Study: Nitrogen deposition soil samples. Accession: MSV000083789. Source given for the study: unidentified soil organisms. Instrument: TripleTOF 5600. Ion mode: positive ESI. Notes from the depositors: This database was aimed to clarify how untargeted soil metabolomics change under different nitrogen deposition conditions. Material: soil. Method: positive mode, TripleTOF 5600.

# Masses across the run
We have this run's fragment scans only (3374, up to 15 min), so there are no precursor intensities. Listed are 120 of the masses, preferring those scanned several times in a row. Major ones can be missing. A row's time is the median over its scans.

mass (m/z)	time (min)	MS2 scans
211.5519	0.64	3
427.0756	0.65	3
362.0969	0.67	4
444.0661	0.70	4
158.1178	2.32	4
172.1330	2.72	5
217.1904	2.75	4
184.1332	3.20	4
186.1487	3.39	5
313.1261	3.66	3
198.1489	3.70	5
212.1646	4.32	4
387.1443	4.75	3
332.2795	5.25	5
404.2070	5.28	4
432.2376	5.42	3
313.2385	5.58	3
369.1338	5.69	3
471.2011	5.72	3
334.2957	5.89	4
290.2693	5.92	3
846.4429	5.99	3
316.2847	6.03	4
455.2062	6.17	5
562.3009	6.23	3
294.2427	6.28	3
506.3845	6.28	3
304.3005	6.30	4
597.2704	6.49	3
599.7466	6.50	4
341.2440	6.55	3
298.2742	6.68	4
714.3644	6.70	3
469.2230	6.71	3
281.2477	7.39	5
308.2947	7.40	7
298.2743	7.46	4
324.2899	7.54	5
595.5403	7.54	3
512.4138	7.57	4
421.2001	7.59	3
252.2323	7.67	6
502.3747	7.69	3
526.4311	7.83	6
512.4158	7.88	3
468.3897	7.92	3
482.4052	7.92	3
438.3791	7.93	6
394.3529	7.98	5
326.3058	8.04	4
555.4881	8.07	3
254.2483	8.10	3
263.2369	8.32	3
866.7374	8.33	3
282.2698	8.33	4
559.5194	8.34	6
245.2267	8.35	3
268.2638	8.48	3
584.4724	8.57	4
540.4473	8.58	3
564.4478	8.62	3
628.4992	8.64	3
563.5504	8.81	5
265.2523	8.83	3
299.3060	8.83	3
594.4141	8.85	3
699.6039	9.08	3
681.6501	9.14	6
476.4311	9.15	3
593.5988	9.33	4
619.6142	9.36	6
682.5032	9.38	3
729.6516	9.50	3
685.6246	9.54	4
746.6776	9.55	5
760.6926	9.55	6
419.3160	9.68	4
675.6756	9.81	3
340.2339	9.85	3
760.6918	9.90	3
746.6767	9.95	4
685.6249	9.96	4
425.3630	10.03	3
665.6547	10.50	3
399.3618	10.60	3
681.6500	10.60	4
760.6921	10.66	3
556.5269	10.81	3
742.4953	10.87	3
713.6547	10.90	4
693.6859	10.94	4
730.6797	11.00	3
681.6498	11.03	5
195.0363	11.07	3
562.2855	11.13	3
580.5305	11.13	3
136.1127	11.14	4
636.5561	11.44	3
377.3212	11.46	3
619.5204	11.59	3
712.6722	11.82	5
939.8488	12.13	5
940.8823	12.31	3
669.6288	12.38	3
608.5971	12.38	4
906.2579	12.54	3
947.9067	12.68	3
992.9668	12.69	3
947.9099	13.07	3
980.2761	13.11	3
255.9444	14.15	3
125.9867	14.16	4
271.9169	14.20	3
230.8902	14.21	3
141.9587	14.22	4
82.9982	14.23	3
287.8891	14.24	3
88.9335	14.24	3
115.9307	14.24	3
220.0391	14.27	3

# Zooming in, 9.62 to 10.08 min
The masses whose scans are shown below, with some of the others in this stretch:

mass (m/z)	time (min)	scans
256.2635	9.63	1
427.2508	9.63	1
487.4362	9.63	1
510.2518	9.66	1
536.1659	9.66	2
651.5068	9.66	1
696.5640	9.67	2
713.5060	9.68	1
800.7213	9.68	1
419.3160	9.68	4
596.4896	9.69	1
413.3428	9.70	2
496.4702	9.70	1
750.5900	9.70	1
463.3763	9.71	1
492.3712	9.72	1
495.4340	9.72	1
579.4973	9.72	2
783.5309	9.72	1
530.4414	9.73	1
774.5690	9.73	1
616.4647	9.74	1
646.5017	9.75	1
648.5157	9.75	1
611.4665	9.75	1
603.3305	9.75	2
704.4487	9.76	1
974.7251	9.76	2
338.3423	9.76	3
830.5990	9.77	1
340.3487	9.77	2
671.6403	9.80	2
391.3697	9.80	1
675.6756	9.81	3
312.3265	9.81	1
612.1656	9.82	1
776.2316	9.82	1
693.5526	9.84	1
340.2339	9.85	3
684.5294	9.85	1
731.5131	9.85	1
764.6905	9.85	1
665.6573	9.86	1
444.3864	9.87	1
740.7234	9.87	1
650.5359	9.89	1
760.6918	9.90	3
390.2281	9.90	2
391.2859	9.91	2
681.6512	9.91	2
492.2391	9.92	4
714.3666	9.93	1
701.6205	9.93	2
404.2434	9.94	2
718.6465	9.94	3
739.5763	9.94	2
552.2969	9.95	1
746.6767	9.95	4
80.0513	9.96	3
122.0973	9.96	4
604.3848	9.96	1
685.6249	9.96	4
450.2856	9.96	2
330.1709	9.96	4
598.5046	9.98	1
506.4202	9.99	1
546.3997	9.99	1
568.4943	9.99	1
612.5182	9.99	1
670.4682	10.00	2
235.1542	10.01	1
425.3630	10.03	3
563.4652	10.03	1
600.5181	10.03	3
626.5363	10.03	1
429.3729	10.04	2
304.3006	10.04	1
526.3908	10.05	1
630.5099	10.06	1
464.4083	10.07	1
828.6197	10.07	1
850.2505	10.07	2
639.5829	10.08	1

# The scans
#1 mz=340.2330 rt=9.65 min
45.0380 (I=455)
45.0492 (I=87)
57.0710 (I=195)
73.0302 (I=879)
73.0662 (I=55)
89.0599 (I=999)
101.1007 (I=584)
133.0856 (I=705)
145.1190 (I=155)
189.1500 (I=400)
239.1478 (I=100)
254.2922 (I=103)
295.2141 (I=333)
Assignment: Likely formula C15H30O7 ([M+NH4]+, ion C15H34NO7+). Estimated probability 0.91.
Chance of each structure for C15H30O7 [M+NH4]+:
CCCCOCCOCCOCCOCCOCCOC=O (in silico) (0.23)
something else (0.77)
Peak assignments:
57.0710 = C4H9+
73.0662 = C4H9O+
89.0599 = C4H9O2+
133.0856 = C6H13O3+
189.1500 = C10H21O3+
239.1478 = C10H23O6+
295.2141 = C14H31O6+ (CH3NO lost)

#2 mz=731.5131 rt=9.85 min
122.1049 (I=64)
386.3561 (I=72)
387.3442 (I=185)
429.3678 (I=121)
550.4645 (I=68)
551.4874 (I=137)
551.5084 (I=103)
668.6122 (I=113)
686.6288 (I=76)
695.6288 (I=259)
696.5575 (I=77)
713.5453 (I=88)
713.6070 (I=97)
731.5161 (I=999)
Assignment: Unknown.

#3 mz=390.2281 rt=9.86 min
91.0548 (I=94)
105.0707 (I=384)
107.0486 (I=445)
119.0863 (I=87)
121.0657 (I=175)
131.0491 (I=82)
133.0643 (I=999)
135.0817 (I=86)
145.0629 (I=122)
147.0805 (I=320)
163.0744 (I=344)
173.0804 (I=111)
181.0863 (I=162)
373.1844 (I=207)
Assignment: The ion is C22H32NO5+. Estimated probability 0.99.
Peak assignments:
91.0548 = C7H7+
105.0707 = C8H9+
107.0486 = C7H7O+
119.0863 = C9H11+
121.0657 = C8H9O+
131.0491 = C9H7O+
133.0643 = C9H9O+
135.0817 = C9H11O+
147.0805 = C10H11O+
163.0744 = C10H11O2+
173.0804 = C8H13O4+
181.0863 = C10H13O3+

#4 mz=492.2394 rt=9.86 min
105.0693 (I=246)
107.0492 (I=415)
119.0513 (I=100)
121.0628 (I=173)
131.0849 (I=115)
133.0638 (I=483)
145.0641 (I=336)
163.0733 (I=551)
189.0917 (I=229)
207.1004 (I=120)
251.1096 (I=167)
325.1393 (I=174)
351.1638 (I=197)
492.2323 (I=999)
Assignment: Not annotated.

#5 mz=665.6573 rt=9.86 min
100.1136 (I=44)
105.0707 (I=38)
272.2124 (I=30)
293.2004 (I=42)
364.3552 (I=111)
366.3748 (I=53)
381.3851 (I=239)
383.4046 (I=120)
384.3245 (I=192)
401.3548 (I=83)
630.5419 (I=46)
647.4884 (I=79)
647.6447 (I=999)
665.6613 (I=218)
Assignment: Likely formula C42H84N2O3 ([M+H]+, ion C42H85N2O3+). Estimated probability 0.97.
Chance of each structure for C42H84N2O3 [M+H]+:
CCCCCCCCCCCCCCCCCC(=O)NCCCCCCNC(=O)CCCCCCCCCCC(O)CCCCCC (in silico) (0.16)
CCCCCCCCCCCCCCCCCC(=O)NCCCCCCNC(=O)CC(O)CCCCCCCCCCCCCCC (in silico) (0.04)
something else (0.80)
Peak assignments:
100.1136 = C6H14N+
364.3552 = C24H46NO+
366.3748 = C24H48NO+
381.3851 = C24H49N2O+
647.6447 = C42H83N2O2+ (H2O lost)
665.6613 = C42H85N2O3+ precursor

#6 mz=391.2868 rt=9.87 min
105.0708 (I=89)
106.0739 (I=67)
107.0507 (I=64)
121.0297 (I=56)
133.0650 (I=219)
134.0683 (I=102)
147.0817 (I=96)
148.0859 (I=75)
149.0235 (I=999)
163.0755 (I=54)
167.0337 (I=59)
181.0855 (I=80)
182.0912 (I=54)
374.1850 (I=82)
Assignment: Likely formula C24H38O4 ([M+H]+, ion C24H39O4+). Estimated probability 0.87. Likely class: Benzene and substituted derivatives.
Peak assignments:
105.0708 = C8H9+
107.0507 = C7H7O+
121.0297 = C7H5O2+
133.0650 = C9H9O+
147.0817 = C10H11O+
149.0235 = C8H5O3+
163.0755 = C10H11O2+
167.0337 = C8H7O4+
181.0855 = C10H13O3+

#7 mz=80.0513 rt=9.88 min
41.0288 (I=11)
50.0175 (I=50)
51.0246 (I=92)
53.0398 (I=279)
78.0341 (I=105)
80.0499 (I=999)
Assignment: Losses from the precursor: HCN to 53.0398. Small ions: 78.0341 C5H4N+, 53.0398 C4H5+.

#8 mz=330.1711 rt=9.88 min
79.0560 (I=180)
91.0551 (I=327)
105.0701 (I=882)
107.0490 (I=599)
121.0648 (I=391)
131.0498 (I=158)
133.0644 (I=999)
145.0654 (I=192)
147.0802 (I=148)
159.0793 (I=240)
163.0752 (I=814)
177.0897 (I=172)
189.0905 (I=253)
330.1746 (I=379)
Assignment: Level 3: C19H20O4 | [M+NH4]+ | 2,2`-{Methylenebis[(4,1-phenylene)oxymethylene]}bis(oxirane) or isomer | C1OC1COc1ccc(Cc2ccc(OCC3CO3)cc2)cc1.
Peak assignments:
91.0551 = C7H7+
107.0490 = C7H7O+
121.0648 = C8H9O+
133.0644 = C9H9O+
145.0654 = C10H9O+
147.0802 = C10H11O+
159.0793 = C11H11O+
163.0752 = C10H11O2+
189.0905 = C12H13O2+

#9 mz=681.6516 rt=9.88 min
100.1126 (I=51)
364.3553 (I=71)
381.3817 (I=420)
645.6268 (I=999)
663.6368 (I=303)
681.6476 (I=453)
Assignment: Likely formula C42H84N2O4 ([M+H]+, ion C42H85N2O4+). Estimated probability 0.98.
Peak assignments:
100.1126 = C6H14N+
364.3553 = C24H46NO+
381.3817 = C24H49N2O+
645.6268 = C42H81N2O2+ (2 H2O lost)
663.6368 = C42H83N2O3+ (H2O lost)
681.6476 = C42H85N2O4+ precursor

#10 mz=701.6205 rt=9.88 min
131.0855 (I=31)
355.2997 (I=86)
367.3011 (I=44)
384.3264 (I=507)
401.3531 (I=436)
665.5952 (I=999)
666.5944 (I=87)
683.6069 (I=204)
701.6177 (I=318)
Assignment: [M+H]+ of C44H80N2O4; a weak lead is CCCCCCC(O)CCCCCCCCCCC(=O)NCc1cccc(CNC(=O)CCCCCCCCCCC(O)CCCCCC)c1 or something close to it. Estimated probability 0.55.
Peak assignments:
355.2997 = C25H39O+
367.3011 = C26H39O+
384.3264 = C26H42NO+
401.3531 = C26H45N2O+
665.5952 = C44H77N2O2+ (2 H2O lost)
683.6069 = C44H79N2O3+ (H2O lost)
701.6177 = C44H81N2O4+ precursor

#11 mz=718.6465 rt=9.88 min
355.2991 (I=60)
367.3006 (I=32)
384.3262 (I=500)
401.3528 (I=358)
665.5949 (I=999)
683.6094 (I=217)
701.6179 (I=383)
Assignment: Likely formula C44H80N2O4 ([M+NH4]+, ion C44H84N3O4+). Estimated probability 0.72.
Peak assignments:
384.3262 = C26H42NO+
401.3528 = C26H45N2O+
665.5949 = C44H77N2O2+ (2 H2O + NH3 lost)
683.6094 = C44H79N2O3+ (H2O + NH3 lost)
701.6179 = C44H81N2O4+ (NH3 lost)

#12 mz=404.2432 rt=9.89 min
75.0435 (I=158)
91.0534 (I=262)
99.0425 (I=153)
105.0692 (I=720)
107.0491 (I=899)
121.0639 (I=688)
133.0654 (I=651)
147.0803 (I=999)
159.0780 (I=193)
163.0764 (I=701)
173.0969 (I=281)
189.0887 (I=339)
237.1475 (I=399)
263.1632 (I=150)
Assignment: The ion is C23H34NO5+. Estimated probability 0.98.
Peak assignments:
75.0435 = C3H7O2+
91.0534 = C7H7+
99.0425 = C5H7O2+
105.0692 = C8H9+
107.0491 = C7H7O+
121.0639 = C8H9O+
133.0654 = C9H9O+
147.0803 = C10H11O+
163.0764 = C10H11O2+
173.0969 = C12H13O+
237.1475 = C14H21O3+
263.1632 = C16H23O3+

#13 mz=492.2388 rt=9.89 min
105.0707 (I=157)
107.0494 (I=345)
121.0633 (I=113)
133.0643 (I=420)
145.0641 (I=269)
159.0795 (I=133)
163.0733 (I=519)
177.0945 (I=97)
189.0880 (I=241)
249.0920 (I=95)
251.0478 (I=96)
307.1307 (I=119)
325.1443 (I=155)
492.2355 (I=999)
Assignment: The ion is C29H34NO6+. Estimated probability 0.99.
Peak assignments:
105.0707 = C8H9+
107.0494 = C7H7O+
121.0633 = C8H9O+
133.0643 = C9H9O+
145.0641 = C10H9O+
159.0795 = C11H11O+
249.0920 = C17H13O2+
307.1307 = C20H19O3+
325.1443 = C20H21O4+
492.2355 = C29H34NO6+ precursor

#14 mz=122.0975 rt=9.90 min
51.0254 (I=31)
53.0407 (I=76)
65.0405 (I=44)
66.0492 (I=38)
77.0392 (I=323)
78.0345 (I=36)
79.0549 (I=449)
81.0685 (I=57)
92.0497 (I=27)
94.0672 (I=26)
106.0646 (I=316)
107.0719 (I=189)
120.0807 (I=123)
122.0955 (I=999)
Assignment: Likely formula C8H11N ([M+H]+, ion C8H12N+). Estimated probability 0.99. Likely class: Pyridines and derivatives.
Chance of each structure for C8H11N [M+H]+:
2,4,6-Trimethylpyridine, Cc1cc(C)nc(C)c1 (0.15)
2,3,6-trimethylpyridine, Cc1ccc(C)c(C)n1 (0.06)
2,3,5-Trimethylpyridine, Cc1cnc(C)c(C)c1 (0.04)
something else (0.75)
Peak assignments:
77.0392 = C6H5+ (C2H7N lost)
78.0345 = C5H4N+ (C3H8 lost)
79.0549 = C6H7+ (C2H5N lost)
81.0685 = C6H9+ (C2H3N lost)
92.0497 = C6H6N+ (C2H6 lost)
106.0646 = C7H8N+ (CH4 lost)
122.0955 = C8H12N+ precursor

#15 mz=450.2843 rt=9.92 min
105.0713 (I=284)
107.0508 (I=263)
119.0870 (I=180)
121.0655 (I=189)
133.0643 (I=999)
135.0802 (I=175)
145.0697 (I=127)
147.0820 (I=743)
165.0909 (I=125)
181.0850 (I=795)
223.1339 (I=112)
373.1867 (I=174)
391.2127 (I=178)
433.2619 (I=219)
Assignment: Likely formula C25H36O6 ([M+NH4]+, ion C25H40NO6+). Estimated probability 0.99.
Peak assignments:
105.0713 = C8H9+
119.0870 = C9H11+
121.0655 = C8H9O+
133.0643 = C9H9O+
135.0802 = C9H11O+
147.0820 = C10H11O+
165.0909 = C10H13O2+
181.0850 = C10H13O3+
223.1339 = C13H19O3+
391.2127 = C22H31O6+ (C3H9N lost)
433.2619 = C25H37O6+ (NH3 lost)

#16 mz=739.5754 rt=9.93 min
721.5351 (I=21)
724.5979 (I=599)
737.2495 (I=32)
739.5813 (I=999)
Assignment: Best ion formula, uncertain: C44H80KN2O4+. Another ion of the same compound would help confirm this.

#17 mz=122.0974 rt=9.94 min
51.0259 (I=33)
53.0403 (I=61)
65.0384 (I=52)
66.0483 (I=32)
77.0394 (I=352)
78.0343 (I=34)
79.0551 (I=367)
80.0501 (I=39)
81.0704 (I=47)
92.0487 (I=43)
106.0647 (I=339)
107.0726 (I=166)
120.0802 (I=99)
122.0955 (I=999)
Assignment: The ion is C8H12N+. Estimated probability 1.00.
Peak assignments:
65.0384 = C5H5+ (C3H7N lost)
77.0394 = C6H5+ (C2H7N lost)
78.0343 = C5H4N+ (C3H8 lost)
79.0551 = C6H7+ (C2H5N lost)
80.0501 = C5H6N+ (C3H6 lost)
81.0704 = C6H9+ (C2H3N lost)
92.0487 = C6H6N+ (C2H6 lost)
106.0647 = C7H8N+ (CH4 lost)
122.0955 = C8H12N+ precursor

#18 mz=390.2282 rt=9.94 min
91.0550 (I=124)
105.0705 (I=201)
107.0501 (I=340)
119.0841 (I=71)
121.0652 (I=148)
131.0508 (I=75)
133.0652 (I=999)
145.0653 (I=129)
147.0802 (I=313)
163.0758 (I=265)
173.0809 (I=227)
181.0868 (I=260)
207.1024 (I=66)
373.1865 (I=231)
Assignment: The ion is C22H32NO5+. Estimated probability 0.99.
Peak assignments:
91.0550 = C7H7+
105.0705 = C8H9+
107.0501 = C7H7O+
119.0841 = C9H11+
121.0652 = C8H9O+
131.0508 = C9H7O+
133.0652 = C9H9O+
145.0653 = C10H9O+
147.0802 = C10H11O+
163.0758 = C10H11O2+
173.0809 = C8H13O4+
181.0868 = C10H13O3+
207.1024 = C12H15O3+

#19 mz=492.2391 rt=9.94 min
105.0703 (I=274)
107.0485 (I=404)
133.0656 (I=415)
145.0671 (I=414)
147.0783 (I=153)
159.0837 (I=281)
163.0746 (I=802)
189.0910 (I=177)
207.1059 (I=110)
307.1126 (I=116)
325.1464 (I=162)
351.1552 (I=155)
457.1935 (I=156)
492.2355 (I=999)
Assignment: The ion is C29H34NO6+. Estimated probability 0.99.
Peak assignments:
105.0703 = C8H9+
107.0485 = C7H7O+
133.0656 = C9H9O+
163.0746 = C10H11O2+
189.0910 = C12H13O2+
492.2355 = C29H34NO6+ precursor

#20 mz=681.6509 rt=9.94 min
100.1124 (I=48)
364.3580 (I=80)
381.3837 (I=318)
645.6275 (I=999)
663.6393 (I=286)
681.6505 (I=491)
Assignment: Likely formula C42H84N2O4 ([M+H]+, ion C42H85N2O4+). Estimated probability 0.98.
Peak assignments:
100.1124 = C6H14N+
364.3580 = C24H46NO+
381.3837 = C24H49N2O+
645.6275 = C42H81N2O2+ (2 H2O lost)
663.6393 = C42H83N2O3+ (H2O lost)
681.6505 = C42H85N2O4+ precursor

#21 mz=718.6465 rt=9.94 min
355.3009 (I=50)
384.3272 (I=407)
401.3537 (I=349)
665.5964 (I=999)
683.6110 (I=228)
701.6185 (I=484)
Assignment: Likely formula C44H80N2O4 ([M+NH4]+, ion C44H84N3O4+). Estimated probability 0.72.
Peak assignments:
355.3009 = C25H39O+
384.3272 = C26H42NO+
401.3537 = C26H45N2O+
665.5964 = C44H77N2O2+ (2 H2O + NH3 lost)
683.6110 = C44H79N2O3+ (H2O + NH3 lost)
701.6185 = C44H81N2O4+ (NH3 lost)

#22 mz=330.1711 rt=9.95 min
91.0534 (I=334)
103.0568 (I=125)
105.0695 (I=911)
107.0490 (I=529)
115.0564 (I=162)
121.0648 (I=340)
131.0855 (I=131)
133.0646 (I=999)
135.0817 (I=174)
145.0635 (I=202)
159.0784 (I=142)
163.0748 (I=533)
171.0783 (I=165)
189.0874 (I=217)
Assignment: Formula C19H20O4, ion [M+NH4]+. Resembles 2,2`-{Methylenebis[(4,1-phenylene)oxymethylene]}bis(oxirane) (c1cc(OCC2CO2)ccc1Cc1ccc(OCC2CO2)cc1) but not peak for peak; possibly an isomer.
Peak assignments:
91.0534 = C7H7+
107.0490 = C7H7O+
121.0648 = C8H9O+
133.0646 = C9H9O+
145.0635 = C10H9O+
163.0748 = C10H11O2+

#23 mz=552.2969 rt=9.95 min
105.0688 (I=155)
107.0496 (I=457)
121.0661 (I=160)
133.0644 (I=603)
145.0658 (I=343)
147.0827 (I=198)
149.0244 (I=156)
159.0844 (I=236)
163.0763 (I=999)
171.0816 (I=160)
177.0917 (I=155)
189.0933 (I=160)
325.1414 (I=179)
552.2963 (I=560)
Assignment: Best ion formula, uncertain: C32H42NO7+. Estimated probability 0.80.
Peak assignments:
105.0688 = C8H9+
107.0496 = C7H7O+
121.0661 = C8H9O+
133.0644 = C9H9O+
145.0658 = C10H9O+
149.0244 = C8H5O3+
163.0763 = C10H11O2+
171.0816 = C12H11O+
177.0917 = C11H13O2+
325.1414 = C20H21O4+
552.2963 = C32H42NO7+ precursor

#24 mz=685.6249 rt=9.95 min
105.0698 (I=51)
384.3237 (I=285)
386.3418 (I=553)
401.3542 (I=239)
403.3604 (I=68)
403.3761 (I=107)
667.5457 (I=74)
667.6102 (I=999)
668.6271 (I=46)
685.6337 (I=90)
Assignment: Likely formula C44H80N2O3 ([M+H]+, ion C44H81N2O3+). Estimated probability 0.87. Likely class: Fatty Acyls.
Chance of each structure for C44H80N2O3 [M+H]+:
CCCCCCCCCCCCCCCCCC(=O)NCc1cccc(CNC(=O)CCCCCCCCCCC(O)CCCCCC)c1 (0.23)
CCCCCCCCCCCCCCCCCC(=O)NCc1cccc(CNC(=O)CCCCCCCCCCCCCCCCCO)c1 (in silico) (0.03)
something else (0.74)
Peak assignments:
105.0698 = C8H9+
384.3237 = C26H42NO+
386.3418 = C26H44NO+
401.3542 = C26H45N2O+
667.6102 = C44H79N2O2+ (H2O lost)

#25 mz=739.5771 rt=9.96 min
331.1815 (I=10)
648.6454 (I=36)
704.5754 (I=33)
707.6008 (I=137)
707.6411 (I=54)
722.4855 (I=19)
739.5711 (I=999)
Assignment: Best ion formula, uncertain: C44H80KN2O4+. Another ion of the same compound would help confirm this.

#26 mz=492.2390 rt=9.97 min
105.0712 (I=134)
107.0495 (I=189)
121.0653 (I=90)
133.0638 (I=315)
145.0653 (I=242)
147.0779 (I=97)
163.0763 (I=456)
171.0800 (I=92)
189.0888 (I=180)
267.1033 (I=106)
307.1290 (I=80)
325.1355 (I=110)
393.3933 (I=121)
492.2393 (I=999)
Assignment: Likely formula C29H30O6 ([M+NH4]+, ion C29H34NO6+). Estimated probability 0.92.
Chance of each structure for C29H30O6 [M+NH4]+:
c1ccc(OCC2CO2)c(Cc2cccc(Cc3ccccc3OCC3CO3)c2OCC2CO2)c1 (0.09)
CC(c1ccc(OCC2CO2)cc1)(c1ccc(OCC2CO2)cc1)c1ccc(OCC2CO2)cc1 (0.06)
c1cc(OCC2CO2)ccc1Cc1ccc(Cc2ccc(OCC3CO3)cc2)c(OCC2CO2)c1 (0.04)
something else (0.81)
Peak assignments:
105.0712 = C8H9+
107.0495 = C7H7O+
121.0653 = C8H9O+
133.0638 = C9H9O+
145.0653 = C10H9O+
163.0763 = C10H11O2+
171.0800 = C12H11O+
267.1033 = C17H15O3+
492.2393 = C29H34NO6+ precursor

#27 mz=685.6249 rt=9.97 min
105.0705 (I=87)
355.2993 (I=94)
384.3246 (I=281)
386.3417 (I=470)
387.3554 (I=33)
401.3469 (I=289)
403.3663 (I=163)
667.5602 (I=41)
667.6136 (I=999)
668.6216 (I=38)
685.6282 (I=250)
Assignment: Likely formula C44H80N2O3 ([M+H]+, ion C44H81N2O3+). Estimated probability 0.87.
Chance of each structure for C44H80N2O3 [M+H]+:
CCCCCCCCCCCCCCCCCC(=O)NCc1cccc(CNC(=O)CCCCCCCCCCC(O)CCCCCC)c1 (0.23)
CCCCCCCCCCCCCCCCCC(=O)NCc1cccc(CNC(=O)CCCCCCCCCCCCCCCCCO)c1 (in silico) (0.03)
something else (0.74)
Peak assignments:
105.0705 = C8H9+
384.3246 = C26H42NO+
386.3417 = C26H44NO+
403.3663 = C26H47N2O+
667.6136 = C44H79N2O2+ (H2O lost)
685.6282 = C44H81N2O3+ precursor

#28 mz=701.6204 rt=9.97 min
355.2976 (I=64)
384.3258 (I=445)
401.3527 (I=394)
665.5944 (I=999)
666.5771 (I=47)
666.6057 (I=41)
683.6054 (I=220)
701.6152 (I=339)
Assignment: [M+H]+ of C44H80N2O4; a weak lead is CCCCCCC(O)CCCCCCCCCCC(=O)NCc1cccc(CNC(=O)CCCCCCCCCCC(O)CCCCCC)c1 or something close to it. Estimated probability 0.55.
Peak assignments:
384.3258 = C26H42NO+
401.3527 = C26H45N2O+
665.5944 = C44H77N2O2+ (2 H2O lost)
666.5771 = C44H76NO3+ (H2O + NH3 lost)
683.6054 = C44H79N2O3+ (H2O lost)
701.6152 = C44H81N2O4+ precursor

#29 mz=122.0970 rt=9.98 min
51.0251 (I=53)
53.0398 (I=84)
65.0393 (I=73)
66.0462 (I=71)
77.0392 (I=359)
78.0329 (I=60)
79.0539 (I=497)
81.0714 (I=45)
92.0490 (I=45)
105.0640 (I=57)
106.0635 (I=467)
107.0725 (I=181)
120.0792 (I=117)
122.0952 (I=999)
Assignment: Likely formula C8H11N ([M+H]+, ion C8H12N+). Estimated probability 0.99. Likely class: Pyridines and derivatives.
Chance of each structure for C8H11N [M+H]+:
2,4,6-Trimethylpyridine, Cc1cc(C)nc(C)c1 (0.15)
2,3,6-trimethylpyridine, Cc1ccc(C)c(C)n1 (0.06)
2,3,5-Trimethylpyridine, Cc1cnc(C)c(C)c1 (0.04)
something else (0.75)
Peak assignments:
53.0398 = C4H5+ (C4H7N lost)
65.0393 = C5H5+ (C3H7N lost)
77.0392 = C6H5+ (C2H7N lost)
78.0329 = C5H4N+ (C3H8 lost)
79.0539 = C6H7+ (C2H5N lost)
81.0714 = C6H9+ (C2H3N lost)
92.0490 = C6H6N+ (C2H6 lost)
122.0952 = C8H12N+ precursor

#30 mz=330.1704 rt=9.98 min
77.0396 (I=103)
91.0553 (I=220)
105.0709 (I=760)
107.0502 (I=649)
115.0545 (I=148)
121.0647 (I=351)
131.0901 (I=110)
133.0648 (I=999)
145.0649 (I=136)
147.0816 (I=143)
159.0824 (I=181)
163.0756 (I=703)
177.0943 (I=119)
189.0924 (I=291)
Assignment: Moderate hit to 2,2`-{Methylenebis[(4,1-phenylene)oxymethylene]}bis(oxirane), c1cc(OCC2CO2)ccc1Cc1ccc(OCC2CO2)cc1; C19H20O4 as [M+NH4]+. The formula is firmer than the structure.
Peak assignments:
77.0396 = C6H5+
91.0553 = C7H7+
107.0502 = C7H7O+
115.0545 = C9H7+
121.0647 = C8H9O+
133.0648 = C9H9O+
145.0649 = C10H9O+
147.0816 = C10H11O+
163.0756 = C10H11O2+
189.0924 = C12H13O2+

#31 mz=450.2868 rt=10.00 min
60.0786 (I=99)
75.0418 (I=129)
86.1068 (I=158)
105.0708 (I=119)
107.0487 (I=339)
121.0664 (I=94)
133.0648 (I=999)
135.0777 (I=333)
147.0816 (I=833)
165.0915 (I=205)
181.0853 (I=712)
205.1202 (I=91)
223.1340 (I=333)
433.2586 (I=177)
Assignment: Likely formula C25H36O6 ([M+NH4]+, ion C25H40NO6+). Estimated probability 0.97.
Peak assignments:
105.0708 = C8H9+
107.0487 = C7H7O+
121.0664 = C8H9O+
133.0648 = C9H9O+
147.0816 = C10H11O+
165.0915 = C10H13O2+
181.0853 = C10H13O3+
223.1340 = C13H19O3+
433.2586 = C25H37O6+ (NH3 lost)

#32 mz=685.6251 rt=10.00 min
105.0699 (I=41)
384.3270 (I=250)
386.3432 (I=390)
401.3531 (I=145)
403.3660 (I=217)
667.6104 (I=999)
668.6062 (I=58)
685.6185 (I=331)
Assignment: Likely formula C44H80N2O3 ([M+H]+, ion C44H81N2O3+). Estimated probability 0.88.
Chance of each structure for C44H80N2O3 [M+H]+:
CCCCCCCCCCCCCCCCCC(=O)NCc1cccc(CNC(=O)CCCCCCCCCCC(O)CCCCCC)c1 (0.23)
CCCCCCCCCCCCCCCCCC(=O)NCc1cccc(CNC(=O)CCCCCCCCCCCCCCCCCO)c1 (in silico) (0.03)
something else (0.74)
Peak assignments:
105.0699 = C8H9+
384.3270 = C26H42NO+
386.3432 = C26H44NO+
401.3531 = C26H45N2O+
403.3660 = C26H47N2O+
667.6104 = C44H79N2O2+ (H2O lost)
685.6185 = C44H81N2O3+ precursor

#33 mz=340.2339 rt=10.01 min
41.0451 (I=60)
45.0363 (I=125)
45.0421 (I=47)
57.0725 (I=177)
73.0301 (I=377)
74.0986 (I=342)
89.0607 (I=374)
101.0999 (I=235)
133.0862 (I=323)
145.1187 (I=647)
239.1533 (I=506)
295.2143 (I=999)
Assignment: Losses from the precursor: CH3NO to 295.2143. Small ions: 89.0607 C4H9O2+.

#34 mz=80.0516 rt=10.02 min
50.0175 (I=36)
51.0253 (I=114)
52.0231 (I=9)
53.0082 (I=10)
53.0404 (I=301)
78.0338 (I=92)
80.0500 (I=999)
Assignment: The ion is C5H6N+.

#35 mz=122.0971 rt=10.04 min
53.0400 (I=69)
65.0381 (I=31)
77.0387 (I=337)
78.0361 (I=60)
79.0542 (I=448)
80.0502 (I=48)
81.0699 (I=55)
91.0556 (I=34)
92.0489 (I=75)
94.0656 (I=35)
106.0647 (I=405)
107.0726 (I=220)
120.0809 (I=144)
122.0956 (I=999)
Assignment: The ion is C8H12N+. Estimated probability 1.00. Likely class: Pyridines and derivatives.
Peak assignments:
53.0400 = C4H5+ (C4H7N lost)
65.0381 = C5H5+ (C3H7N lost)
77.0387 = C6H5+ (C2H7N lost)
79.0542 = C6H7+ (C2H5N lost)
80.0502 = C5H6N+ (C3H6 lost)
81.0699 = C6H9+ (C2H3N lost)
91.0556 = C7H7+ (CH5N lost)
92.0489 = C6H6N+ (C2H6 lost)
94.0656 = C6H8N+ (C2H4 lost)
106.0647 = C7H8N+ (CH4 lost)
122.0956 = C8H12N+ precursor

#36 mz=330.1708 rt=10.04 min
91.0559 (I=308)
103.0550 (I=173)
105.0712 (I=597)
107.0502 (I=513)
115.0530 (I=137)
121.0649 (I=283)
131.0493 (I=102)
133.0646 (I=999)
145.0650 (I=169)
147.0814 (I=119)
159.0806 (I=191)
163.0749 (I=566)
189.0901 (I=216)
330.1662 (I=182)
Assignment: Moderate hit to 2,2`-{Methylenebis[(4,1-phenylene)oxymethylene]}bis(oxirane), c1cc(OCC2CO2)ccc1Cc1ccc(OCC2CO2)cc1; C19H20O4 as [M+NH4]+. The formula is firmer than the structure.
Peak assignments:
91.0559 = C7H7+
103.0550 = C8H7+
107.0502 = C7H7O+
115.0530 = C9H7+
121.0649 = C8H9O+
133.0646 = C9H9O+
145.0650 = C10H9O+
147.0814 = C10H11O+
159.0806 = C11H11O+
163.0749 = C10H11O2+
189.0901 = C12H13O2+

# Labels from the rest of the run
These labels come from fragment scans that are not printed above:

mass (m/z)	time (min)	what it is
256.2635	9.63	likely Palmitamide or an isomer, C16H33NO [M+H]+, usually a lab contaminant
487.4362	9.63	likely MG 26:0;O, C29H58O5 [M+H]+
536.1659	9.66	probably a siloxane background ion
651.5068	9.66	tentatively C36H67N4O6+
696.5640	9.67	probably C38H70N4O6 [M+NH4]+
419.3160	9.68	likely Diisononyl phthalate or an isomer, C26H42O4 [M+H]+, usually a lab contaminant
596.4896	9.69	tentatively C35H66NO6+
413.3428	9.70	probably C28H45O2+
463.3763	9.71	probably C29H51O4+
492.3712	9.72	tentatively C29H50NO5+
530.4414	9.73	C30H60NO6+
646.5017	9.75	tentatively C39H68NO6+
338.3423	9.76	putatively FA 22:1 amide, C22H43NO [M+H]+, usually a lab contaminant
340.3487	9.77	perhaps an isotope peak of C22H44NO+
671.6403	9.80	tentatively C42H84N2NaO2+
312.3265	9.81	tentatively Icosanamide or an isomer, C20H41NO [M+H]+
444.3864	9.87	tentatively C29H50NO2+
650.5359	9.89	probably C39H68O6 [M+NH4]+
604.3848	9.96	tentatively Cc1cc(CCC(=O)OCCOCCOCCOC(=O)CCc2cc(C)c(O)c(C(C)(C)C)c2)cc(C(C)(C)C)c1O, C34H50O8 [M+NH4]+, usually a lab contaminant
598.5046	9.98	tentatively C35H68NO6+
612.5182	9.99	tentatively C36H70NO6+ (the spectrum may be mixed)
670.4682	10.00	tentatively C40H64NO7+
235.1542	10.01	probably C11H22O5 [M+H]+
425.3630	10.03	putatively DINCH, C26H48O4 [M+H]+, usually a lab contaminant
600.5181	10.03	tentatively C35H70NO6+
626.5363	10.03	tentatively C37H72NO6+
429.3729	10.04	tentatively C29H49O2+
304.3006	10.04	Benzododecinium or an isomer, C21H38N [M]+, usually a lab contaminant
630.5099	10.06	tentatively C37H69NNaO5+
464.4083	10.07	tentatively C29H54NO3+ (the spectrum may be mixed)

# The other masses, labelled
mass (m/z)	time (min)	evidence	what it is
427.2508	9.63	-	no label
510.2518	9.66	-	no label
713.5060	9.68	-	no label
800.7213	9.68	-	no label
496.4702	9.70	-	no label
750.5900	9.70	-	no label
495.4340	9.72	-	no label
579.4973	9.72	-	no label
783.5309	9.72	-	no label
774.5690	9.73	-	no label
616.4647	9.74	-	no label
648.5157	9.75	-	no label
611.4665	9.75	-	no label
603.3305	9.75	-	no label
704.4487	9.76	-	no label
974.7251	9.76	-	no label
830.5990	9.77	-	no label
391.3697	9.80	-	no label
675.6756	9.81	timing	probably [2M+H]+ of the molecule that gives 338.3423 (putatively FA 22:1 amide), usually a lab contaminant
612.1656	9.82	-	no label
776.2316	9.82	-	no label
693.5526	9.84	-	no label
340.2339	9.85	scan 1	probably C15H30O7 [M+NH4]+
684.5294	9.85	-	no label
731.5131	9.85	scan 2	no label
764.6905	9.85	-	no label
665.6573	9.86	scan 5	probably C42H84N2O3 [M+H]+
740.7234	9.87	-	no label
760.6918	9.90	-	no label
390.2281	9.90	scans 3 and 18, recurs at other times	C22H32NO5+ (perhaps background, or a peak's tail)
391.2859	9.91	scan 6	probably C24H38O4 [M+H]+
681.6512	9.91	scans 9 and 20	probably C42H84N2O4 [M+H]+
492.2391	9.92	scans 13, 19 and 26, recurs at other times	probably C29H30O6 [M+NH4]+ (perhaps background, or a peak's tail)
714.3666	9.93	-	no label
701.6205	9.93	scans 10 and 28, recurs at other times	tentatively CCCCCCC(O)CCCCCCCCCCC(=O)NCc1cccc(CNC(=O)CCCCCCCCCCC(O)CCCCCC)c1 or an isomer, C44H80N2O4 [M+H]+, usually a lab contaminant (perhaps background, or a peak's tail)
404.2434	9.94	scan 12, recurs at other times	C23H34NO5+ (perhaps background, or a peak's tail)
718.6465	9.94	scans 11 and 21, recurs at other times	probably C44H80N2O4 [M+NH4]+ (perhaps background, or a peak's tail)
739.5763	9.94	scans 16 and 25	tentatively C44H80KN2O4+
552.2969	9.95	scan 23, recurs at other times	tentatively C32H42NO7+ (perhaps background, or a peak's tail)
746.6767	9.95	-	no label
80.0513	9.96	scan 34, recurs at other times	probably C5H6N+ (perhaps background, or a peak's tail)
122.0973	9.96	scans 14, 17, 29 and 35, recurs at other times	probably C8H11N [M+H]+ (perhaps background, or a peak's tail)
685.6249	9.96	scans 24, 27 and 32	probably C44H80N2O3 [M+H]+
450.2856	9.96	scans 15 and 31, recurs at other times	probably C25H36O6 [M+NH4]+ (perhaps background, or a peak's tail)
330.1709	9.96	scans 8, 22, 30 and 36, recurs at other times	tentatively 2,2`-{Methylenebis[(4,1-phenylene)oxymethylene]}bis(oxirane) or an isomer, C19H20O4 [M+NH4]+, usually a lab contaminant (perhaps background, or a peak's tail)
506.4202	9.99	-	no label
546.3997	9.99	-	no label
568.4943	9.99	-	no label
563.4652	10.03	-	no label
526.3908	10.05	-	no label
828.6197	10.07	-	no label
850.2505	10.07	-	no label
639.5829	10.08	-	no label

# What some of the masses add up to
- At 9.76 min, 2 masses probably come from one molecule, putatively FA 22:1 amide (C22H43NO), usually a lab contaminant: 338.3423 [M+H]+ and 675.6756 [2M+H]+.